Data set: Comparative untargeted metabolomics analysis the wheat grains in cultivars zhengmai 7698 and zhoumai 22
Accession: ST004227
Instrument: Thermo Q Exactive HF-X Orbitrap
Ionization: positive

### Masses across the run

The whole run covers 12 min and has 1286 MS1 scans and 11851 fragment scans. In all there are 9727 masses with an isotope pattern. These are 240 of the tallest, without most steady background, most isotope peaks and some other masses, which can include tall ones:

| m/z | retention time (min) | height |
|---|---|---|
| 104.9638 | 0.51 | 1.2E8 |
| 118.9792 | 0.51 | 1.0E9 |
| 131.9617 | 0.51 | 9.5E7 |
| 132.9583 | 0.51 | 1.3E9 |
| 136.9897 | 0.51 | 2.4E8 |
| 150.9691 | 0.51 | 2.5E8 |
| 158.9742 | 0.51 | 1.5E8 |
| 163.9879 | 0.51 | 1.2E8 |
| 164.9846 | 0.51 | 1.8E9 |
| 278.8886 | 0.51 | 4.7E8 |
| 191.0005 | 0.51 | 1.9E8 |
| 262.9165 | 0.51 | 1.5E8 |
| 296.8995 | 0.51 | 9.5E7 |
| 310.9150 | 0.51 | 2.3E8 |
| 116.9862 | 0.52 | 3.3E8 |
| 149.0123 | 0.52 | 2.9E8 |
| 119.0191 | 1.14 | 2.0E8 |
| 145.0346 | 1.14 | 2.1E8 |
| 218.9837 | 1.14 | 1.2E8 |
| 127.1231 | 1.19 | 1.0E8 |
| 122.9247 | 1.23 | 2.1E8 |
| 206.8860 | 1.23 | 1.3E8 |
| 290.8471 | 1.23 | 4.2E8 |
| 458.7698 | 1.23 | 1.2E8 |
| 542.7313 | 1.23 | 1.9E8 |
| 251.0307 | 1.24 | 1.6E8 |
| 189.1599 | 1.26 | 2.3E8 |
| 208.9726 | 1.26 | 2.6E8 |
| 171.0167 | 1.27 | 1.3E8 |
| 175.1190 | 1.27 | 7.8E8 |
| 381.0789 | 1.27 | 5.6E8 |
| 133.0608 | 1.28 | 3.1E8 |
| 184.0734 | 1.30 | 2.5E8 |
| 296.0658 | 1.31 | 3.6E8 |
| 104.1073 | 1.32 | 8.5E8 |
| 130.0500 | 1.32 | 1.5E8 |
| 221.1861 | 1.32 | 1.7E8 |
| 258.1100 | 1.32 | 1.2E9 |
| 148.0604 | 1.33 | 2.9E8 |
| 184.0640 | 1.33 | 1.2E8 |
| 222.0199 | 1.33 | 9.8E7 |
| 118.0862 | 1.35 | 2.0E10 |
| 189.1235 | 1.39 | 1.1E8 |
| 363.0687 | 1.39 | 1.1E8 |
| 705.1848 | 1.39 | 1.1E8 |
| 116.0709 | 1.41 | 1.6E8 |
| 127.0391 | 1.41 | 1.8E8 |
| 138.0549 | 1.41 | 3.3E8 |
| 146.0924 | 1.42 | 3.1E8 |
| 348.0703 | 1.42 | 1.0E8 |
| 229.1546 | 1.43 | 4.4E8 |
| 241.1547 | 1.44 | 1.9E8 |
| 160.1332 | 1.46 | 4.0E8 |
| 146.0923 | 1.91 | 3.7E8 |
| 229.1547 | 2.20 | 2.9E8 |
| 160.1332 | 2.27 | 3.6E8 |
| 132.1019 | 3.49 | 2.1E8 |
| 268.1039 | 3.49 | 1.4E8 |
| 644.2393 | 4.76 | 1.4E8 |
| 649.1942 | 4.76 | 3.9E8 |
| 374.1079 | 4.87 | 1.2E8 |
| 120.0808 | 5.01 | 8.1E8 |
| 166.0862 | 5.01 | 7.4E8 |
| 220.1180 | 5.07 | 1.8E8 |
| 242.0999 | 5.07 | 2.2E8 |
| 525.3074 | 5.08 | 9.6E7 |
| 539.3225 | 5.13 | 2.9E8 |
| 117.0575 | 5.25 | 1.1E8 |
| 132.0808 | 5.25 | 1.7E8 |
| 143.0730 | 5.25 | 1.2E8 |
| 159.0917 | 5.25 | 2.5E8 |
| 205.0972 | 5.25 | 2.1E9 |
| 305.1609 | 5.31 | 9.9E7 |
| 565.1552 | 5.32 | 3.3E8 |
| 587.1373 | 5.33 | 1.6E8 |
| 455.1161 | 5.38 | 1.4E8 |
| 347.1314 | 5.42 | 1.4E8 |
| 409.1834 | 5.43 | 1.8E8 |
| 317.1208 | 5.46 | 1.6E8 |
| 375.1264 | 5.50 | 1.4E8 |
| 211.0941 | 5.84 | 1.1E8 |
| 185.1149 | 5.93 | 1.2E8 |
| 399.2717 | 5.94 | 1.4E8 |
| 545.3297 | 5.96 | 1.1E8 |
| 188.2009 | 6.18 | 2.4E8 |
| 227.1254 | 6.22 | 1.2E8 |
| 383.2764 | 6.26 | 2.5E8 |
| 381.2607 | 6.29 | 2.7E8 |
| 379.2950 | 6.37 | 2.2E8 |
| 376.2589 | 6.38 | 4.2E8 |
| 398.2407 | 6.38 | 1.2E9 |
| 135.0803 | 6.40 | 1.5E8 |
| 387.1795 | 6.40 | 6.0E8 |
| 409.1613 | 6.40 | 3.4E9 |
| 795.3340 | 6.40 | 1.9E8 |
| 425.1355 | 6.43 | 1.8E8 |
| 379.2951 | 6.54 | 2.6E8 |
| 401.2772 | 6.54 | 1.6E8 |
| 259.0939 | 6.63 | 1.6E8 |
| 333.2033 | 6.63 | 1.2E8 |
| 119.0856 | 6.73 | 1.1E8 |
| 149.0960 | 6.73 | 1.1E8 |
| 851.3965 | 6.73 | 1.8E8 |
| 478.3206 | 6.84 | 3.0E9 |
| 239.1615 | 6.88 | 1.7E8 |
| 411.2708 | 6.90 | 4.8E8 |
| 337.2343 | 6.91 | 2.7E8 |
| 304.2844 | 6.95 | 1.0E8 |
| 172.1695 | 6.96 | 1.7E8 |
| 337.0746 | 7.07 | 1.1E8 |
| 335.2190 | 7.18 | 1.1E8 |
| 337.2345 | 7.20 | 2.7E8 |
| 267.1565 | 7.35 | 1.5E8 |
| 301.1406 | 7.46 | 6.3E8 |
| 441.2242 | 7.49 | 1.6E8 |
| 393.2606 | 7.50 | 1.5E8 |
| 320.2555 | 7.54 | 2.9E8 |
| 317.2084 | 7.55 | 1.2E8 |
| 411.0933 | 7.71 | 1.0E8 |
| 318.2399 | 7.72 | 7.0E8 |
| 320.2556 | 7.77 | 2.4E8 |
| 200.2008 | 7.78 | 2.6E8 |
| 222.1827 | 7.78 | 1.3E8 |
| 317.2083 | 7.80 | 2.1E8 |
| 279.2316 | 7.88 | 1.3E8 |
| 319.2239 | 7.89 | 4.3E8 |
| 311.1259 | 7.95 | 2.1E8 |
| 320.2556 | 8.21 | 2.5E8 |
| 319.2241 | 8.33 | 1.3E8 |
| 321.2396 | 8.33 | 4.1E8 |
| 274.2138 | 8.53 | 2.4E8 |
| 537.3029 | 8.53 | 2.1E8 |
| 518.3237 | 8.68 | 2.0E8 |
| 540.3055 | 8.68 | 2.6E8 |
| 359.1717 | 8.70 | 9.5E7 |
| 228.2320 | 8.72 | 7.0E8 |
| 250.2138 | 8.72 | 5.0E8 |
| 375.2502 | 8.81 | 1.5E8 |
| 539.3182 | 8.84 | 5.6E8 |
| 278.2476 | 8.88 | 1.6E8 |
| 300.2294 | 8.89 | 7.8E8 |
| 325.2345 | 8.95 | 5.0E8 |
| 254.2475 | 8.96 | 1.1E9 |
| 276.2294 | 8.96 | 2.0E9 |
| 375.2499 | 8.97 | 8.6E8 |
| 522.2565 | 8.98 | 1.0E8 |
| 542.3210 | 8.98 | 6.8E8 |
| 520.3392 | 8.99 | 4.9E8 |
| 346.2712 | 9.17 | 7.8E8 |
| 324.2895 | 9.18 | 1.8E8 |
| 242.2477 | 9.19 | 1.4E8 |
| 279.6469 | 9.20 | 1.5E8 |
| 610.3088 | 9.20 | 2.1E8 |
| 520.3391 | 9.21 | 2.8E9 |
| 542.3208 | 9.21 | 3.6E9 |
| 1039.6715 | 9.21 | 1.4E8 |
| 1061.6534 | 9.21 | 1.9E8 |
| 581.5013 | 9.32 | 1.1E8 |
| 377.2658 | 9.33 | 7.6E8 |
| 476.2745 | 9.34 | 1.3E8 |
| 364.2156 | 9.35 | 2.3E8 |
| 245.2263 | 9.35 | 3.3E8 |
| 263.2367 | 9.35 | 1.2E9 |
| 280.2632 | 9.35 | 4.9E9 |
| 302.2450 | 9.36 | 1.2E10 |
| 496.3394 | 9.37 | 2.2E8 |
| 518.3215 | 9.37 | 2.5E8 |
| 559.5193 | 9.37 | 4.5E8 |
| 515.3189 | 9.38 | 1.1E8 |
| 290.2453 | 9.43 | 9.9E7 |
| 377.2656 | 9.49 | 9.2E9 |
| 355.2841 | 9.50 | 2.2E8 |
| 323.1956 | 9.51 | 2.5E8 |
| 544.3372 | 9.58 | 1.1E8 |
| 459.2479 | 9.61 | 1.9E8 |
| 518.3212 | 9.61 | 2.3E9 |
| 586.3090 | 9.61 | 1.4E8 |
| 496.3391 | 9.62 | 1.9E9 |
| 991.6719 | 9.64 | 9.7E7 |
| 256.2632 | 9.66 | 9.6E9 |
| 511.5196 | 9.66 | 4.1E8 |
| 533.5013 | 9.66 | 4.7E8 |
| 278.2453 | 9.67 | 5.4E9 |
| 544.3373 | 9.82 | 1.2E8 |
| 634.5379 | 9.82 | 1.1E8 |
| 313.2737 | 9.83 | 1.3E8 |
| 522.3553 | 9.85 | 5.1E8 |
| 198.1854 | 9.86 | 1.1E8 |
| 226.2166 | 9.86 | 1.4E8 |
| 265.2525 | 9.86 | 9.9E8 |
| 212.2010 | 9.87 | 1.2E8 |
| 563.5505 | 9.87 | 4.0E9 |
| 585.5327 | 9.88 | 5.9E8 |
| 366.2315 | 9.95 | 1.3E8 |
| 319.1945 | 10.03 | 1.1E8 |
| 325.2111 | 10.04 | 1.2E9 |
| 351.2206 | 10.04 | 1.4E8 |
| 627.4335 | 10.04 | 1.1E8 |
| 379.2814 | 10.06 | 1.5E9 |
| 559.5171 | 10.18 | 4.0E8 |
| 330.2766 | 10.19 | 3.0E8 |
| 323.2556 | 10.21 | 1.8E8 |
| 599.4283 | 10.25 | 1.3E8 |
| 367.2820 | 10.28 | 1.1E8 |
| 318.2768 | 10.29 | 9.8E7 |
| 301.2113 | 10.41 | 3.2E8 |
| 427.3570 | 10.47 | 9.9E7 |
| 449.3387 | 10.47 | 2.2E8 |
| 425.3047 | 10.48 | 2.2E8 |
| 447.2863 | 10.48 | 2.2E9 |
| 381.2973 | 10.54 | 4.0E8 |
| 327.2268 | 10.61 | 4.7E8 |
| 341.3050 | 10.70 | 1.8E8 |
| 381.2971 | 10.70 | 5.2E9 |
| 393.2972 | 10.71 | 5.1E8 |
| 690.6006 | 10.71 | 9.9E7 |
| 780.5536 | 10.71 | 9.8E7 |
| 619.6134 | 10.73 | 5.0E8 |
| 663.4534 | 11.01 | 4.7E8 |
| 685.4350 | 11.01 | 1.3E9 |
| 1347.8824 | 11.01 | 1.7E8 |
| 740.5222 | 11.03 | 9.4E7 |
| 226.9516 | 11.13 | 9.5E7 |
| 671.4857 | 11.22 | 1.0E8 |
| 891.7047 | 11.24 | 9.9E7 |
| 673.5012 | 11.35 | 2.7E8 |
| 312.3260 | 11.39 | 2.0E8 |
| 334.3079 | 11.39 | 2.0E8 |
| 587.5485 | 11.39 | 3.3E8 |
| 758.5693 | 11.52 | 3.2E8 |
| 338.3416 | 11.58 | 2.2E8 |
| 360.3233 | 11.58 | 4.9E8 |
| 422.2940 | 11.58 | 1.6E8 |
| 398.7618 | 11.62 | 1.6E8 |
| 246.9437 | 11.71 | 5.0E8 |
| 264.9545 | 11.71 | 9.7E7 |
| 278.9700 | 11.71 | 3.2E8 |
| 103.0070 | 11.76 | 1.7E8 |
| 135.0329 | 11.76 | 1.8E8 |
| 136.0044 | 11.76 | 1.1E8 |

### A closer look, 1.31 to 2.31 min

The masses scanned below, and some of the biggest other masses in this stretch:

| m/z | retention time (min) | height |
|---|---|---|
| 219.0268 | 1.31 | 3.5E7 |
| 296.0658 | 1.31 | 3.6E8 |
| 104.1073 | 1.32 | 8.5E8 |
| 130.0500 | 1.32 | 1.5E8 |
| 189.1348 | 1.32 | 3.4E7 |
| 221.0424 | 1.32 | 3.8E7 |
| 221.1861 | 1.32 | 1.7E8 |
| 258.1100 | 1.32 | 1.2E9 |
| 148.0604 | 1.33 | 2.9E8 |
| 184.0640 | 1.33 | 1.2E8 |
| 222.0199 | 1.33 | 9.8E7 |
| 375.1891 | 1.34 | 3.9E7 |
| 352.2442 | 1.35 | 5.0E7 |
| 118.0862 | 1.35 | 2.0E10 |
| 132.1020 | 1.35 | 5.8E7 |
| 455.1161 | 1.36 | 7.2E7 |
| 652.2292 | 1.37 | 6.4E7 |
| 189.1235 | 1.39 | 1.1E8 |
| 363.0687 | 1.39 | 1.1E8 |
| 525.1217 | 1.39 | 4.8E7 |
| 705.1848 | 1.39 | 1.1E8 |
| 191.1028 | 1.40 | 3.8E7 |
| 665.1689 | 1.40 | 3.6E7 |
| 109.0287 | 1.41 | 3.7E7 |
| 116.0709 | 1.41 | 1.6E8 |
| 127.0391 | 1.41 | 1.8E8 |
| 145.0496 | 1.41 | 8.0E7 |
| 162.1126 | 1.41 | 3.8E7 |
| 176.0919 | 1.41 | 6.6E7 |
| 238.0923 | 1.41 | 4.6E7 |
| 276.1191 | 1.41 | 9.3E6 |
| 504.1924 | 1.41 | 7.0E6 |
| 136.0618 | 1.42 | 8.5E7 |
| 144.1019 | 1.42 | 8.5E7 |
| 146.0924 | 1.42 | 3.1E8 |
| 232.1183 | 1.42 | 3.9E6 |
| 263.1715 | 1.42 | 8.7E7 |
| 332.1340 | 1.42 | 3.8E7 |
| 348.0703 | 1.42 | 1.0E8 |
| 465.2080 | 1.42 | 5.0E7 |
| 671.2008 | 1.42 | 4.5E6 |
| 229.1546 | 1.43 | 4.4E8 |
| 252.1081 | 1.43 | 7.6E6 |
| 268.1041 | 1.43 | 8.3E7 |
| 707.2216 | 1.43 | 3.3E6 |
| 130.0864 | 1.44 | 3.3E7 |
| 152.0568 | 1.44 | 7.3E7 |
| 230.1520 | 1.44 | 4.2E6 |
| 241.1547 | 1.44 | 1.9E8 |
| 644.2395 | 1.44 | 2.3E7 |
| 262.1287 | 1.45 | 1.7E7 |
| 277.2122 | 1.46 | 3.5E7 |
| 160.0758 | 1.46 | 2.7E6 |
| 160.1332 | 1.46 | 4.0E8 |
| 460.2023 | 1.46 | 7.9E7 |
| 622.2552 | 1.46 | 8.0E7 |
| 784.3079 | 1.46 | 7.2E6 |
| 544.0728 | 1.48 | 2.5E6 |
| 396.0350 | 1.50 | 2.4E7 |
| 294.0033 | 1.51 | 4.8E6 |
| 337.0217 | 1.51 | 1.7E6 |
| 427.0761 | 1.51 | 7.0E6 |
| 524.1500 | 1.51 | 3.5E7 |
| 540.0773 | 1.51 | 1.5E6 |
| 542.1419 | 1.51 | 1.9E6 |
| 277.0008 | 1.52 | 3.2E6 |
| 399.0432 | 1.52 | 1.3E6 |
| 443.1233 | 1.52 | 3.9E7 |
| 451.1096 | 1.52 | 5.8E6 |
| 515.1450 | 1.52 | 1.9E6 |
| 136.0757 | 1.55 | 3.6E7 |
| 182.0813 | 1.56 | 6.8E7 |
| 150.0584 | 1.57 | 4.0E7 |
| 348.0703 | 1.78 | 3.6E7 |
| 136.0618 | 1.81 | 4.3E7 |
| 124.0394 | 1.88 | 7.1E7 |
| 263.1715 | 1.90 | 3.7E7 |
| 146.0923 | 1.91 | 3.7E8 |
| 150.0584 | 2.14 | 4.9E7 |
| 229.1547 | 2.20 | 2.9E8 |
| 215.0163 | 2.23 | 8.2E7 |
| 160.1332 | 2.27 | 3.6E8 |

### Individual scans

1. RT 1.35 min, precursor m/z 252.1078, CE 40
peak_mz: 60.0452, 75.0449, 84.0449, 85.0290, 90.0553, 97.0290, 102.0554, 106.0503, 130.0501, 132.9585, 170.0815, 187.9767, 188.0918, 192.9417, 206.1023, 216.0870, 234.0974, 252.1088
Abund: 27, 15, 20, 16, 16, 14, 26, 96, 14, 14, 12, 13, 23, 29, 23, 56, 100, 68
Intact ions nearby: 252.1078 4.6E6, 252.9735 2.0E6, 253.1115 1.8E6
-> Precursor loses H2O to 234.0974, 2 H2O to 216.0870, CH2O2 + H2O to 188.0918, C6H10O4 to 106.0503. Low-mass fragments fit 130.0501 C5H8NO3+, 106.0503 C3H8NO3+, 102.0554 C4H8NO2+, 97.0290 C5H5O2+, 90.0553 C3H8NO2+, 85.0290 C4H5O2+, 84.0449 C4H6NO+, 75.0449 C3H7O2+, 60.0452 C2H6NO+. Formula: undetermined. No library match.

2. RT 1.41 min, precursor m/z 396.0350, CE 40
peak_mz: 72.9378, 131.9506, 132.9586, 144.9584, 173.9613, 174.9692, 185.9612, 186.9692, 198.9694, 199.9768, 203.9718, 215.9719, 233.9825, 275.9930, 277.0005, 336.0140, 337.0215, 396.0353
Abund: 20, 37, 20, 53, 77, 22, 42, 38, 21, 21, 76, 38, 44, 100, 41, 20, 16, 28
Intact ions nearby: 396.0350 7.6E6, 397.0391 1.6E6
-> Reads as inorganic or metal-containing ion.

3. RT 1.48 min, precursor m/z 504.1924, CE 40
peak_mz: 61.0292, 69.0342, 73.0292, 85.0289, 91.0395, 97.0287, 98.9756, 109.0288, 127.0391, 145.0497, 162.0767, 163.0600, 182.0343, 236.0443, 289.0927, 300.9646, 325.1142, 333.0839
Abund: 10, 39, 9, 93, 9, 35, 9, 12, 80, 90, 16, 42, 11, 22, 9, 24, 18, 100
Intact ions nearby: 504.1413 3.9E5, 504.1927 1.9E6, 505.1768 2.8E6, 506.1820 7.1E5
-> Likely formula C18H30O15 ([M+NH4]+, ion C18H34NO15+).
Fragment ions:
61.0292 = C2H5O2+
69.0342 = C4H5O+
73.0292 = C3H5O2+
85.0289 = C4H5O2+
91.0395 = C3H7O3+
97.0287 = C5H5O2+
109.0288 = C6H5O2+
127.0391 = C6H7O3+
145.0497 = C6H9O4+
162.0767 = C6H12NO4+
163.0600 = C6H11O5+
325.1142 = C12H21O10+

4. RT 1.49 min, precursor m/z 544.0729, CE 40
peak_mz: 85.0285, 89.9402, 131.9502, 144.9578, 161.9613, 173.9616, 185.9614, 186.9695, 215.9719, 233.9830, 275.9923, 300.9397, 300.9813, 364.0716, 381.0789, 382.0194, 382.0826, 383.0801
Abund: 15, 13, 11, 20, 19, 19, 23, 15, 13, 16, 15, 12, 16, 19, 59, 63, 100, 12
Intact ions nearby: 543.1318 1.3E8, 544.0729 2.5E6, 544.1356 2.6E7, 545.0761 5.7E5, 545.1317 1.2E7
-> Reads as inorganic or metal-containing ion. The spectrum may be mixed.

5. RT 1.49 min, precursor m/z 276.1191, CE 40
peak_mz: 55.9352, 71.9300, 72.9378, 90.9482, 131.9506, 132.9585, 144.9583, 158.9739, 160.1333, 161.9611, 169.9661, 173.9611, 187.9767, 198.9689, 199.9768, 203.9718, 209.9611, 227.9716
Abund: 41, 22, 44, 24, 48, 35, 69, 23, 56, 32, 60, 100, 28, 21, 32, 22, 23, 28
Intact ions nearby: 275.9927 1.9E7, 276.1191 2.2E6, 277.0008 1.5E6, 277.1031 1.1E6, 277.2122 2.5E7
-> Reads as inorganic or metal-containing ion. The spectrum may be mixed.

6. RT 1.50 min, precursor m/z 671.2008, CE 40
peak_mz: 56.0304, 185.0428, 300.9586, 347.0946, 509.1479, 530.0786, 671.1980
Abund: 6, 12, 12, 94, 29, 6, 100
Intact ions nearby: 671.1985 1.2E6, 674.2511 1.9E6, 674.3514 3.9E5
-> Precursor loses C6H10O5 to 509.1479, C12H20O10 to 347.0946. Formula: undetermined. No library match.

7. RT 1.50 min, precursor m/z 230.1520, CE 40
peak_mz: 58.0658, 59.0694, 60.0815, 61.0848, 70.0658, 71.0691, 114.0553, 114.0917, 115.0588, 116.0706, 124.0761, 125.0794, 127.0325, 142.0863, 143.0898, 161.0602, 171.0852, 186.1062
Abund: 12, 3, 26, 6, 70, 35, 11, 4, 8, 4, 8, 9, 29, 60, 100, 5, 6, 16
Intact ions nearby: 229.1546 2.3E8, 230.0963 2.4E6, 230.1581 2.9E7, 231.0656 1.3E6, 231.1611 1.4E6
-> Low-mass fragments fit 142.0863 C7H12NO2+, 124.0761 C7H10NO+, 114.0553 C5H8NO2+, 70.0658 C4H8N+, 60.0815 C3H10N+, 58.0658 C3H8N+. Formula: undetermined. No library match. The spectrum may be mixed.

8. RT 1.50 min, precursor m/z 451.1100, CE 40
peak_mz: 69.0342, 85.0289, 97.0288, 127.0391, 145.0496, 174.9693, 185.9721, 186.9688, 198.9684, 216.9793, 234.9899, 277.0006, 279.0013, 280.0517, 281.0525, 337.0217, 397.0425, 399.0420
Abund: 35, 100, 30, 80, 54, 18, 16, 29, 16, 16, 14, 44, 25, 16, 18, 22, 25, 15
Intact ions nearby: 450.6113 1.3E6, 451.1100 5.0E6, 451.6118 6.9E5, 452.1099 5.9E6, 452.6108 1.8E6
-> Low-mass fragments fit 127.0391 C6H7O3+, 97.0288 C5H5O2+, 85.0289 C4H5O2+, 69.0342 C4H5O+. Formula: undetermined. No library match.

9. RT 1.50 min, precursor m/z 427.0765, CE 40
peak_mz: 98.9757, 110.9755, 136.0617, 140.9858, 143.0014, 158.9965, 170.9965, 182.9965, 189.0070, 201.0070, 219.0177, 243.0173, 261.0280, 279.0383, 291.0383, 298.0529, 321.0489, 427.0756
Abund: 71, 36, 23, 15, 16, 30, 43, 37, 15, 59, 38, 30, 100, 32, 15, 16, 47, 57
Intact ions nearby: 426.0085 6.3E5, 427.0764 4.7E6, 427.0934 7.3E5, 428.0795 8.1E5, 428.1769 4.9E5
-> Formula: undetermined. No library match.

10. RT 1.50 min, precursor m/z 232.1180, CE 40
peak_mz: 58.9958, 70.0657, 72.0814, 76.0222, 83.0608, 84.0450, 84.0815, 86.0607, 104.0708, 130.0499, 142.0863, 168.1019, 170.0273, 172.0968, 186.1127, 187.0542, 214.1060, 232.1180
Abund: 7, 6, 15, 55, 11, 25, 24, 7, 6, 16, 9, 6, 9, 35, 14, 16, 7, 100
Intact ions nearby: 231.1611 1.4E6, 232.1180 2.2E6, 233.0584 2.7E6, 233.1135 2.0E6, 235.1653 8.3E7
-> Likely formula C10H17NO5 ([M+H]+, ion C10H18NO5+).
Fragment ions:
70.0657 = C4H8N+
72.0814 = C4H10N+
84.0450 = C4H6NO+
84.0815 = C5H10N+
86.0607 = C4H8NO+
104.0708 = C4H10NO2+
130.0499 = C5H8NO3+
142.0863 = C7H12NO2+ (C3H6O3 lost)
168.1019 = C9H14NO2+ (CH2O2 + H2O lost)
172.0968 = C8H14NO3+ (C2H4O2 lost)
186.1127 = C9H16NO3+ (CH2O2 lost)
232.1180 = precursor

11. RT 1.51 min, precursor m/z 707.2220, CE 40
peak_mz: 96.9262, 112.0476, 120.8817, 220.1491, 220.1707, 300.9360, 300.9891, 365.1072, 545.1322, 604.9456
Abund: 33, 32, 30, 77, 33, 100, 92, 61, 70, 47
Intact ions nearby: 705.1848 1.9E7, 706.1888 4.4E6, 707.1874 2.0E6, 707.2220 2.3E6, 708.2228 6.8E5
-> Best ion formula, uncertain: C24H44NaO22+. This ion alone may not settle the call.

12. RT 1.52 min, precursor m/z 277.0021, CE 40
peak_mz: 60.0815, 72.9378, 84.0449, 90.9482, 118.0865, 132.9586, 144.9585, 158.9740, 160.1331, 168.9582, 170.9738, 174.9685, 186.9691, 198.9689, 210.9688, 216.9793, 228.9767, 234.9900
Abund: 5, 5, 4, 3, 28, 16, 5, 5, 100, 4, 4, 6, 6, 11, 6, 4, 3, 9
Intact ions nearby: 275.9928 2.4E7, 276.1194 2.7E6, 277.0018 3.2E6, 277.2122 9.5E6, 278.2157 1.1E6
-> Reads as inorganic or metal-containing ion. The spectrum may be mixed.

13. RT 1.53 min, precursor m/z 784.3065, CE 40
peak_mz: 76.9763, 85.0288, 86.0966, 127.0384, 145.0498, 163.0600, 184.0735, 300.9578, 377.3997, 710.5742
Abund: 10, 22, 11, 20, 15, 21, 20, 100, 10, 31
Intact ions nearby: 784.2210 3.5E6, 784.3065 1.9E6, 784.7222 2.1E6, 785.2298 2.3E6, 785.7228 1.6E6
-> Low-mass fragments fit 86.0966 C5H12N+, 85.0288 C4H5O2+. Formula: undetermined. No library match. The spectrum may be mixed.

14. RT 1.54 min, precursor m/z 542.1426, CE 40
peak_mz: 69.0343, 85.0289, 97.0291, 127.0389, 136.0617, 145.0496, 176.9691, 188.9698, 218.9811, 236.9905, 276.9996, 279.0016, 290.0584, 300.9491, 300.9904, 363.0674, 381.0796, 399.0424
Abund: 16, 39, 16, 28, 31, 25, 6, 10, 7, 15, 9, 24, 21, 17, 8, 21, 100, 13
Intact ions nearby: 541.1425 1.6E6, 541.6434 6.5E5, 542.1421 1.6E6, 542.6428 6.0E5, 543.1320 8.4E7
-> Low-mass fragments fit 97.0291 C5H5O2+, 85.0289 C4H5O2+, 69.0343 C4H5O+. Formula: undetermined. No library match.

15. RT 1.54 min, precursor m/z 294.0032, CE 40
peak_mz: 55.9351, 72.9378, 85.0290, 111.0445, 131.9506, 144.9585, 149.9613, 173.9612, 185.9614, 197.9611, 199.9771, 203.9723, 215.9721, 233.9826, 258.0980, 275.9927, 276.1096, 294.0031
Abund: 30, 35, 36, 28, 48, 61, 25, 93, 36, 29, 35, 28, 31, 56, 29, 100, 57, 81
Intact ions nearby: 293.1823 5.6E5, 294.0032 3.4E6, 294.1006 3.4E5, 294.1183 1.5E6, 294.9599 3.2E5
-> Reads as inorganic or metal-containing ion.

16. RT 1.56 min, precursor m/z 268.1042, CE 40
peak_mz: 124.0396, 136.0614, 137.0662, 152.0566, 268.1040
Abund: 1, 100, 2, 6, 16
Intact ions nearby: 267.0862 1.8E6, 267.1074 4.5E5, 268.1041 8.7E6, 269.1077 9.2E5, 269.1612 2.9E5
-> [M+H]+ of C10H13N5O4; probably Adenosine, Nc1ncnc2c1ncn2C1OC(CO)C(O)C1O or a near isomer.
Fragment ions:
152.0566 = C5H6N5O+
268.1040 = precursor
Chance of each structure for C10H13N5O4 [M+H]+:
Adenosine, Nc1ncnc2c1ncn2C1OC(CO)C(O)C1O (0.45)
none of these (0.55)

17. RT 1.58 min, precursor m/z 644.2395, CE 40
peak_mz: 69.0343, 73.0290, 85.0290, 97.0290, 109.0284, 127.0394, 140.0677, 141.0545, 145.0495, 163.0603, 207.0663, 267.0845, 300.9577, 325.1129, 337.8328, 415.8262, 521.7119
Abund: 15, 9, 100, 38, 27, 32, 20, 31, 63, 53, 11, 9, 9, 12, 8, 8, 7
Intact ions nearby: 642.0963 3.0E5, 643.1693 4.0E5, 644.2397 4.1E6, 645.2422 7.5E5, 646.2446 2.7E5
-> Likely formula C25H38O18 ([M+NH4]+, ion C25H42NO18+).
Fragment ions:
69.0343 = C4H5O+
73.0290 = C3H5O2+
85.0290 = C4H5O2+
97.0290 = C5H5O2+
109.0284 = C6H5O2+
127.0394 = C6H7O3+
141.0545 = C7H9O3+
145.0495 = C6H9O4+
163.0603 = C6H11O5+
207.0663 = C11H11O4+
325.1129 = C12H21O10+
Chance of each structure for C25H38O18 [M+NH4]+:
COc1cc(O)ccc1OC1OC(COC2OC(COC3OC(CO)C(O)C(O)C3O)C(O)C(O)C2O)C(O)C(O)C1O (0.07)
COc1cc(OC2OC(COC3OC(COC4OC(CO)C(O)C(O)C4O)C(O)C(O)C3O)C(O)C(O)C2O)ccc1O (0.07)
COc1ccc(OC2OC(COC3OC(COC4OC(CO)C(O)C(O)C4O)C(O)C(O)C3O)C(O)C(O)C2O)cc1O (0.06)
none of these (0.80)

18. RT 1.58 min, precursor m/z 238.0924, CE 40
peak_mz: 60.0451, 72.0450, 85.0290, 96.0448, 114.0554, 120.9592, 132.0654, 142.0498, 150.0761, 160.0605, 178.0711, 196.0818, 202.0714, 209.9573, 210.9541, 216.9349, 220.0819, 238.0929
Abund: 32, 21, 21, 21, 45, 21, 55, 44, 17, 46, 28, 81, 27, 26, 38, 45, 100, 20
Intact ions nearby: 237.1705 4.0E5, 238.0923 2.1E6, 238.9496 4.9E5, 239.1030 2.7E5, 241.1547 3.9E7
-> Likely formula C8H15NO7 ([M+H]+, ion C8H16NO7+).
Fragment ions:
60.0451 = C2H6NO+
72.0450 = C3H6NO+
85.0290 = C4H5O2+
96.0448 = C5H6NO+
114.0554 = C5H8NO2+
132.0654 = C5H10NO3+
142.0498 = C6H8NO3+
150.0761 = C5H12NO4+ (C3H4O3 lost)
160.0605 = C6H10NO4+ (C2H6O3 lost)
178.0711 = C6H12NO5+ (C2H4O2 lost)
196.0818 = C6H14NO6+ (C2H2O lost)
202.0714 = C8H12NO5+ (2 H2O lost)
220.0819 = C8H14NO6+ (H2O lost)
238.0929 = precursor
Chance of each structure for C8H15NO7 [M+H]+:
N-acetyl-glucosaminic acid, CC(=O)NC(C(=O)O)C(O)C(O)C(O)CO (0.27)
acetyl (2R,3R,4S)-2-amino-3,4,5,6-tetrahydroxyhexanoate, CC(=O)OC(=O)C(N)C(O)C(O)C(O)CO (0.09)
CC(=O)OOC(C(N)C=O)C(O)C(O)CO (0.06)
CC(=O)ONC(CO)C(=O)C(O)C(O)CO (0.04)
none of these (0.54)

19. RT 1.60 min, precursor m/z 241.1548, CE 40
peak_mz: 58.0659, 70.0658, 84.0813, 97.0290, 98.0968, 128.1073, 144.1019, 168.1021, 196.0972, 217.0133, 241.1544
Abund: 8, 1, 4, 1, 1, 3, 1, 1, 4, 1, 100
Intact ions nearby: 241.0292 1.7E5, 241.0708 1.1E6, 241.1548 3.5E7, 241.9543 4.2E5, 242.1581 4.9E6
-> The ion is C12H21N2O3+. Likely class: Carboxylic acids and derivatives.
Fragment ions:
58.0659 = C3H8N+
70.0658 = C4H8N+
84.0813 = C5H10N+
97.0290 = C5H5O2+
98.0968 = C6H12N+
128.1073 = C7H14NO+
144.1019 = C7H14NO2+ (C5H7NO lost)
168.1021 = C9H14NO2+ (C3H7NO lost)
196.0972 = C10H14NO3+ (C2H7N lost)
241.1544 = precursor

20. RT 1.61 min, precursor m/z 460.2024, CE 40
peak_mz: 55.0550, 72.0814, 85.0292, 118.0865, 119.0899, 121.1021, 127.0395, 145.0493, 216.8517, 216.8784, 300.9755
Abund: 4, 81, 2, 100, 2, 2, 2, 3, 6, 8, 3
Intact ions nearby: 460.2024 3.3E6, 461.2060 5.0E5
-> Best ion formula, uncertain: C17H34NO13+. This ion alone may not settle the call.
Fragment ions:
55.0550 = C4H7+
72.0814 = C4H10N+
118.0865 = C5H12NO2+

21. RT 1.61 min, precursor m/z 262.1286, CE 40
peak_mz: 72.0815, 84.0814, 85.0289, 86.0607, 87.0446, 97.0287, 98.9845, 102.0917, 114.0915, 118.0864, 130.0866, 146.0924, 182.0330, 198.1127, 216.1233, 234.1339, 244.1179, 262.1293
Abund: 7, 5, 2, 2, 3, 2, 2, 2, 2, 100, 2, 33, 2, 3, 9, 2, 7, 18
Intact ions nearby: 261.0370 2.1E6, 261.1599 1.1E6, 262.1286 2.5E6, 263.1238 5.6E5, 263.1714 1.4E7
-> The ion is C11H20NO6+. Likely class: Carboxylic acids and derivatives.
Fragment ions:
72.0815 = C4H10N+
84.0814 = C5H10N+
118.0864 = C5H12NO2+
216.1233 = C10H18NO4+ (CH2O2 lost)
244.1179 = C11H18NO5+ (H2O lost)
262.1293 = precursor
Chance of each structure for C11H21NO7 [M+H-H2O]+:
CC(C)C(NCC(=O)C(O)C(O)C(O)CO)C(=O)O (0.07)
Fructosyl valine, CC(C)C(NC1(CO)OC(CO)C(O)C1O)C(=O)O (0.06)
N-(1-Deoxy-1-fructosyl)valine, CC(C)C(NCC1(O)OC(CO)C(O)C1O)C(=O)O (0.05)
none of these (0.82)

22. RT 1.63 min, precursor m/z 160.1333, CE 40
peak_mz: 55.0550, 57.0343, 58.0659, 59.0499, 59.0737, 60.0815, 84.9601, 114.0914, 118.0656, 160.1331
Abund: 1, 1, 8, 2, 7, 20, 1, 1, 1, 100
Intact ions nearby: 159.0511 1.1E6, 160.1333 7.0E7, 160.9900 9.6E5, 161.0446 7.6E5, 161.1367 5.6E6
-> The ion is C8H18NO2+.
Fragment ions:
55.0550 = C4H7+
58.0659 = C3H8N+
59.0499 = C3H7O+
60.0815 = C3H10N+
160.1331 = precursor

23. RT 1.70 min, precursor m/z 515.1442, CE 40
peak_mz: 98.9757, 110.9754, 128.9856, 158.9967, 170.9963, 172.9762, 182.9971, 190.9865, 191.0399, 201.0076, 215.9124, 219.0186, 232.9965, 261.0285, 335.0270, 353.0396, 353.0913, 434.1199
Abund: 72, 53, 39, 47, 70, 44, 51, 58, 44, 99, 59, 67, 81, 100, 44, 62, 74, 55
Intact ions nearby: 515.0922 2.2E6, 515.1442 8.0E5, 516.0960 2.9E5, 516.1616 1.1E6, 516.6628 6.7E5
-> Precursor loses C6H10O5 to 353.0913, C12H20O10 to 191.0399. Ranked ion formulas (unconfirmed): C20H27N4O10S+, score 0.18. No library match. The spectrum may be mixed.

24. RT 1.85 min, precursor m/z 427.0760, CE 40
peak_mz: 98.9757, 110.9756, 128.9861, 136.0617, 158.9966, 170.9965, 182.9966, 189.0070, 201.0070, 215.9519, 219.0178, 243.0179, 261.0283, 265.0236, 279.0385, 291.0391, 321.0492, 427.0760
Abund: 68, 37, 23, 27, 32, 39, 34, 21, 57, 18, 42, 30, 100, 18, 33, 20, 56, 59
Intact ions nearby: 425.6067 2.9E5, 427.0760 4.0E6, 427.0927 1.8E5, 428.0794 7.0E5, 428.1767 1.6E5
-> Precursor loses C6H10O5 to 265.0236. Ranked ion formulas (unconfirmed): C19H20N2NaO4S2+, score 0.08. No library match.

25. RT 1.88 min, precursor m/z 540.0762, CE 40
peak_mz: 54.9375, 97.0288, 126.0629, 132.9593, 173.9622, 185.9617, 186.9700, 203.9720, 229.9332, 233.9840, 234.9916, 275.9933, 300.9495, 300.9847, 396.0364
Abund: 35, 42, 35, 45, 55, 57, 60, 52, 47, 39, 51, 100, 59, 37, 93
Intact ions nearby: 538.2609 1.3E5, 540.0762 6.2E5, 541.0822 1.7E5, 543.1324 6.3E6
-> Reads as inorganic or metal-containing ion.

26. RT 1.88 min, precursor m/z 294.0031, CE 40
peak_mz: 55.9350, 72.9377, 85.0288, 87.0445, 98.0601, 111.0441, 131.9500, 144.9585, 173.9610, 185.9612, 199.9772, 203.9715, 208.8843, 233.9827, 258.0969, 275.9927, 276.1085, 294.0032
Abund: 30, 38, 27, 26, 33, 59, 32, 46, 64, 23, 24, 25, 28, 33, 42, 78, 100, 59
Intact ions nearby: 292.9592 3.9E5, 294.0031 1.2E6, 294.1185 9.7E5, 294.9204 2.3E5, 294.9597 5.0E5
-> Precursor loses H2O to 275.9927, C2H4O2 to 233.9827, C6H10O5 to 131.9500. Low-mass fragments fit 98.0601 C5H8NO+, 87.0445 C4H7O2+, 85.0288 C4H5O2+. Formula: undetermined. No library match.

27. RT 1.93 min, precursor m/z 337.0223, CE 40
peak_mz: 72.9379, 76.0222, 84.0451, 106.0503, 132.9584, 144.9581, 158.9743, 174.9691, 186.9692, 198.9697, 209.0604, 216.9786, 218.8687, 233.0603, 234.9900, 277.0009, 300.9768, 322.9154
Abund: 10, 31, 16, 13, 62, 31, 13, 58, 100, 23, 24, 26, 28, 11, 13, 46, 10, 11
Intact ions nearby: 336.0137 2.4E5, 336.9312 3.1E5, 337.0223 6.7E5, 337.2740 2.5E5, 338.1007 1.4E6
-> Reads as inorganic or metal-containing ion. The spectrum may be mixed.

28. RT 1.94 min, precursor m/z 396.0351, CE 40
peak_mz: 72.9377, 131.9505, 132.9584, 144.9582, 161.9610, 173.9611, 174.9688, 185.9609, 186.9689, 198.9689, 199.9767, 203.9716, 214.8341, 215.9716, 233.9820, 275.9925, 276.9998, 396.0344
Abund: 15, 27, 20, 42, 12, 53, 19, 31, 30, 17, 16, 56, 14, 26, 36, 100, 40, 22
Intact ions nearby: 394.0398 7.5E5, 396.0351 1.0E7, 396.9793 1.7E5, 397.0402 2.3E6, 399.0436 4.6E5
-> Reads as inorganic or metal-containing ion.

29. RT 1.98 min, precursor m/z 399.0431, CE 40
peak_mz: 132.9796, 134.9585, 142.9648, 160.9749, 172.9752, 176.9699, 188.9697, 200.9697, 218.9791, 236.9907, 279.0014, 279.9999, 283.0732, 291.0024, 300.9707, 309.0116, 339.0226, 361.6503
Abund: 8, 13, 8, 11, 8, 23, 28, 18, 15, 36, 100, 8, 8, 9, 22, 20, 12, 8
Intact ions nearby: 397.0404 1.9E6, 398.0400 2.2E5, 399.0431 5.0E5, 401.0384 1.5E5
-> Precursor loses C2H4O2 to 339.0226, C6H10O5 to 236.9907. Formula: undetermined. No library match.

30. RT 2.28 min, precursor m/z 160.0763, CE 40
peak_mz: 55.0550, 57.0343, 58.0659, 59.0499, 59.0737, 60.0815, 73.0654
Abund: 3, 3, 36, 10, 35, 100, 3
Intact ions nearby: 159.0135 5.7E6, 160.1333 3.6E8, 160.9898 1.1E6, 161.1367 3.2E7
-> Best ion formula, uncertain: C10H10NO+. May be an in-source fragment. The spectrum may be mixed.

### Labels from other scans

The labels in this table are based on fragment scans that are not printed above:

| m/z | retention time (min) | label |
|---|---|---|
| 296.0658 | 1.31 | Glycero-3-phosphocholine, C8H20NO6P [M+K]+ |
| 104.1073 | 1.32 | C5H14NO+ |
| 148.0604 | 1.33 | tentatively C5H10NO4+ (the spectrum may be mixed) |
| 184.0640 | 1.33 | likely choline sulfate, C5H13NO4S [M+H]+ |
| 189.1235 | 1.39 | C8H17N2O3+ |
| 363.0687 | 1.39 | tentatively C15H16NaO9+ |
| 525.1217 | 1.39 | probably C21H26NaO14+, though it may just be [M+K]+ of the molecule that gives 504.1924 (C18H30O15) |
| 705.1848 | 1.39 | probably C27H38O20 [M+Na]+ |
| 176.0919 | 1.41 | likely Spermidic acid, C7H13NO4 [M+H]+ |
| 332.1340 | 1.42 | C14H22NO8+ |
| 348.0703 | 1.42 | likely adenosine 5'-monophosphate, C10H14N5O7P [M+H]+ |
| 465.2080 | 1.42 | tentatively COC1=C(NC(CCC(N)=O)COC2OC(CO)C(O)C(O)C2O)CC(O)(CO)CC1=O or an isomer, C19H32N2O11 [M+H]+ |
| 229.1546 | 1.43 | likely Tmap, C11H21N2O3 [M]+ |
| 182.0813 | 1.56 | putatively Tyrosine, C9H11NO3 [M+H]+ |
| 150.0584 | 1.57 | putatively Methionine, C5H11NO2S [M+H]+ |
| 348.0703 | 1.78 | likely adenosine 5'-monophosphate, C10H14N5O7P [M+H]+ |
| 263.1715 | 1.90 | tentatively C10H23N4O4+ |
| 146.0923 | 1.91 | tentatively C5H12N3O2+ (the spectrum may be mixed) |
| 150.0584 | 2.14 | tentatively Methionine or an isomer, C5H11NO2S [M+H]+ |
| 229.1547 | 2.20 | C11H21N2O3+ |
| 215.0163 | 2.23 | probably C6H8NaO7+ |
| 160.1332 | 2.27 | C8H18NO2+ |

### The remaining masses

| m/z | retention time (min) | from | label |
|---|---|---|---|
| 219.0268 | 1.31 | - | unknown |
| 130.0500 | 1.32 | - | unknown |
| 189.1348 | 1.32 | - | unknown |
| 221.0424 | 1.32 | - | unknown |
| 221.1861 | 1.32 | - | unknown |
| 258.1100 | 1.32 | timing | probably [M+H]+ of the molecule that gives 296.0658 (Glycero-3-phosphocholine) |
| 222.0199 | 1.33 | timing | probably [M+K]+ of the molecule that gives 184.0640 (likely choline sulfate) |
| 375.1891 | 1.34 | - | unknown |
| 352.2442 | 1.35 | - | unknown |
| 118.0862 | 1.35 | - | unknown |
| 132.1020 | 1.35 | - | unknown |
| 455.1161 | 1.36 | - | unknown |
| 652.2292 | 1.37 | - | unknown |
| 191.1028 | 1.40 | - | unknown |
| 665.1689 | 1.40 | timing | probably [M+K]+ of the molecule that gives 644.2395 (C25H38O18) |
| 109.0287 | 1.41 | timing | probably an in-source fragment of the molecule that gives 644.2395 (C25H38O18) |
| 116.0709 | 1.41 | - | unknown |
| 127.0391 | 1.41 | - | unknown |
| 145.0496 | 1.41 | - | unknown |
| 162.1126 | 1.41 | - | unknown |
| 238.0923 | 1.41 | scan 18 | probably C8H15NO7 [M+H]+ |
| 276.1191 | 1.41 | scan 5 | probably an inorganic or metal-containing ion |
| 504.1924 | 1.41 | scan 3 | probably C18H30O15 [M+NH4]+ |
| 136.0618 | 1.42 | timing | probably an in-source fragment of the molecule that gives 268.1041 (likely Adenosine or an isomer) |
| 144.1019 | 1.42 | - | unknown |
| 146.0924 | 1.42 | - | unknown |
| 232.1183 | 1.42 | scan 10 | probably C10H17NO5 [M+H]+ |
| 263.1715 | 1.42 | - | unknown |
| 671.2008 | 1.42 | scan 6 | unknown |
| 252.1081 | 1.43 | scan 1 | unknown |
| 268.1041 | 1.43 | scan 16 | likely Adenosine or an isomer, C10H13N5O4 [M+H]+ |
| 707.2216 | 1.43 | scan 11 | tentatively C24H44NaO22+ |
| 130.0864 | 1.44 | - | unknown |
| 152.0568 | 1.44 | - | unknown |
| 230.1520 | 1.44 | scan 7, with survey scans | probably an isotope peak of 229.1546 |
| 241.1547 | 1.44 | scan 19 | C12H21N2O3+ |
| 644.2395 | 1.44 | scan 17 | probably C25H38O18 [M+NH4]+ |
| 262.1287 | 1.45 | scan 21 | C11H20NO6+ |
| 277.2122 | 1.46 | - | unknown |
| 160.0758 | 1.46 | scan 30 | tentatively C10H10NO+ (the spectrum may be mixed) |
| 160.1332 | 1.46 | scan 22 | C8H18NO2+ |
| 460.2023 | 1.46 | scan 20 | tentatively C17H34NO13+ |
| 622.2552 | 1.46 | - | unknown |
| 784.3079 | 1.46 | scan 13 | unknown |
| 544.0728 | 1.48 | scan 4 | probably an inorganic or metal-containing ion |
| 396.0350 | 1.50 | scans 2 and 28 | probably an inorganic or metal-containing ion |
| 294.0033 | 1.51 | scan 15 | probably an inorganic or metal-containing ion |
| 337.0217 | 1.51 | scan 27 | probably an inorganic or metal-containing ion |
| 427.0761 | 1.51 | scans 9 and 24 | unknown |
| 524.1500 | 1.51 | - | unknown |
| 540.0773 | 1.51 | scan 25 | probably an inorganic or metal-containing ion |
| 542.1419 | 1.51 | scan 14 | unknown |
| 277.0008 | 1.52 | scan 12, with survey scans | probably an isotope peak of 275.9928 |
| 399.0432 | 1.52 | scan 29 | unknown |
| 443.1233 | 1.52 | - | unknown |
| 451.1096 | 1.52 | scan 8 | unknown |
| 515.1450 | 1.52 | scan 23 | unknown |
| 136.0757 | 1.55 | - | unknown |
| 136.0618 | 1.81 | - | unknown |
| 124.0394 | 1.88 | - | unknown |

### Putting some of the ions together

- At 1.31 min, 2 masses probably come from one molecule, Glycero-3-phosphocholine (C8H20NO6P): 296.0658 [M+K]+ and 258.1100 [M+H]+.
- At 1.33 min, 2 masses probably come from one molecule, likely choline sulfate (C5H13NO4S): 184.0640 [M+H]+ and 222.0199 [M+K]+.
- At 1.43 min, 2 masses probably come from one molecule, likely Adenosine or an isomer (C10H13N5O4): 268.1041 [M+H]+ and 136.0618 fragment.
- At 1.44 min, 3 masses probably come from one molecule, C25H38O18: 644.2395 [M+NH4]+, 665.1689 [M+K]+ and 109.0287 fragment.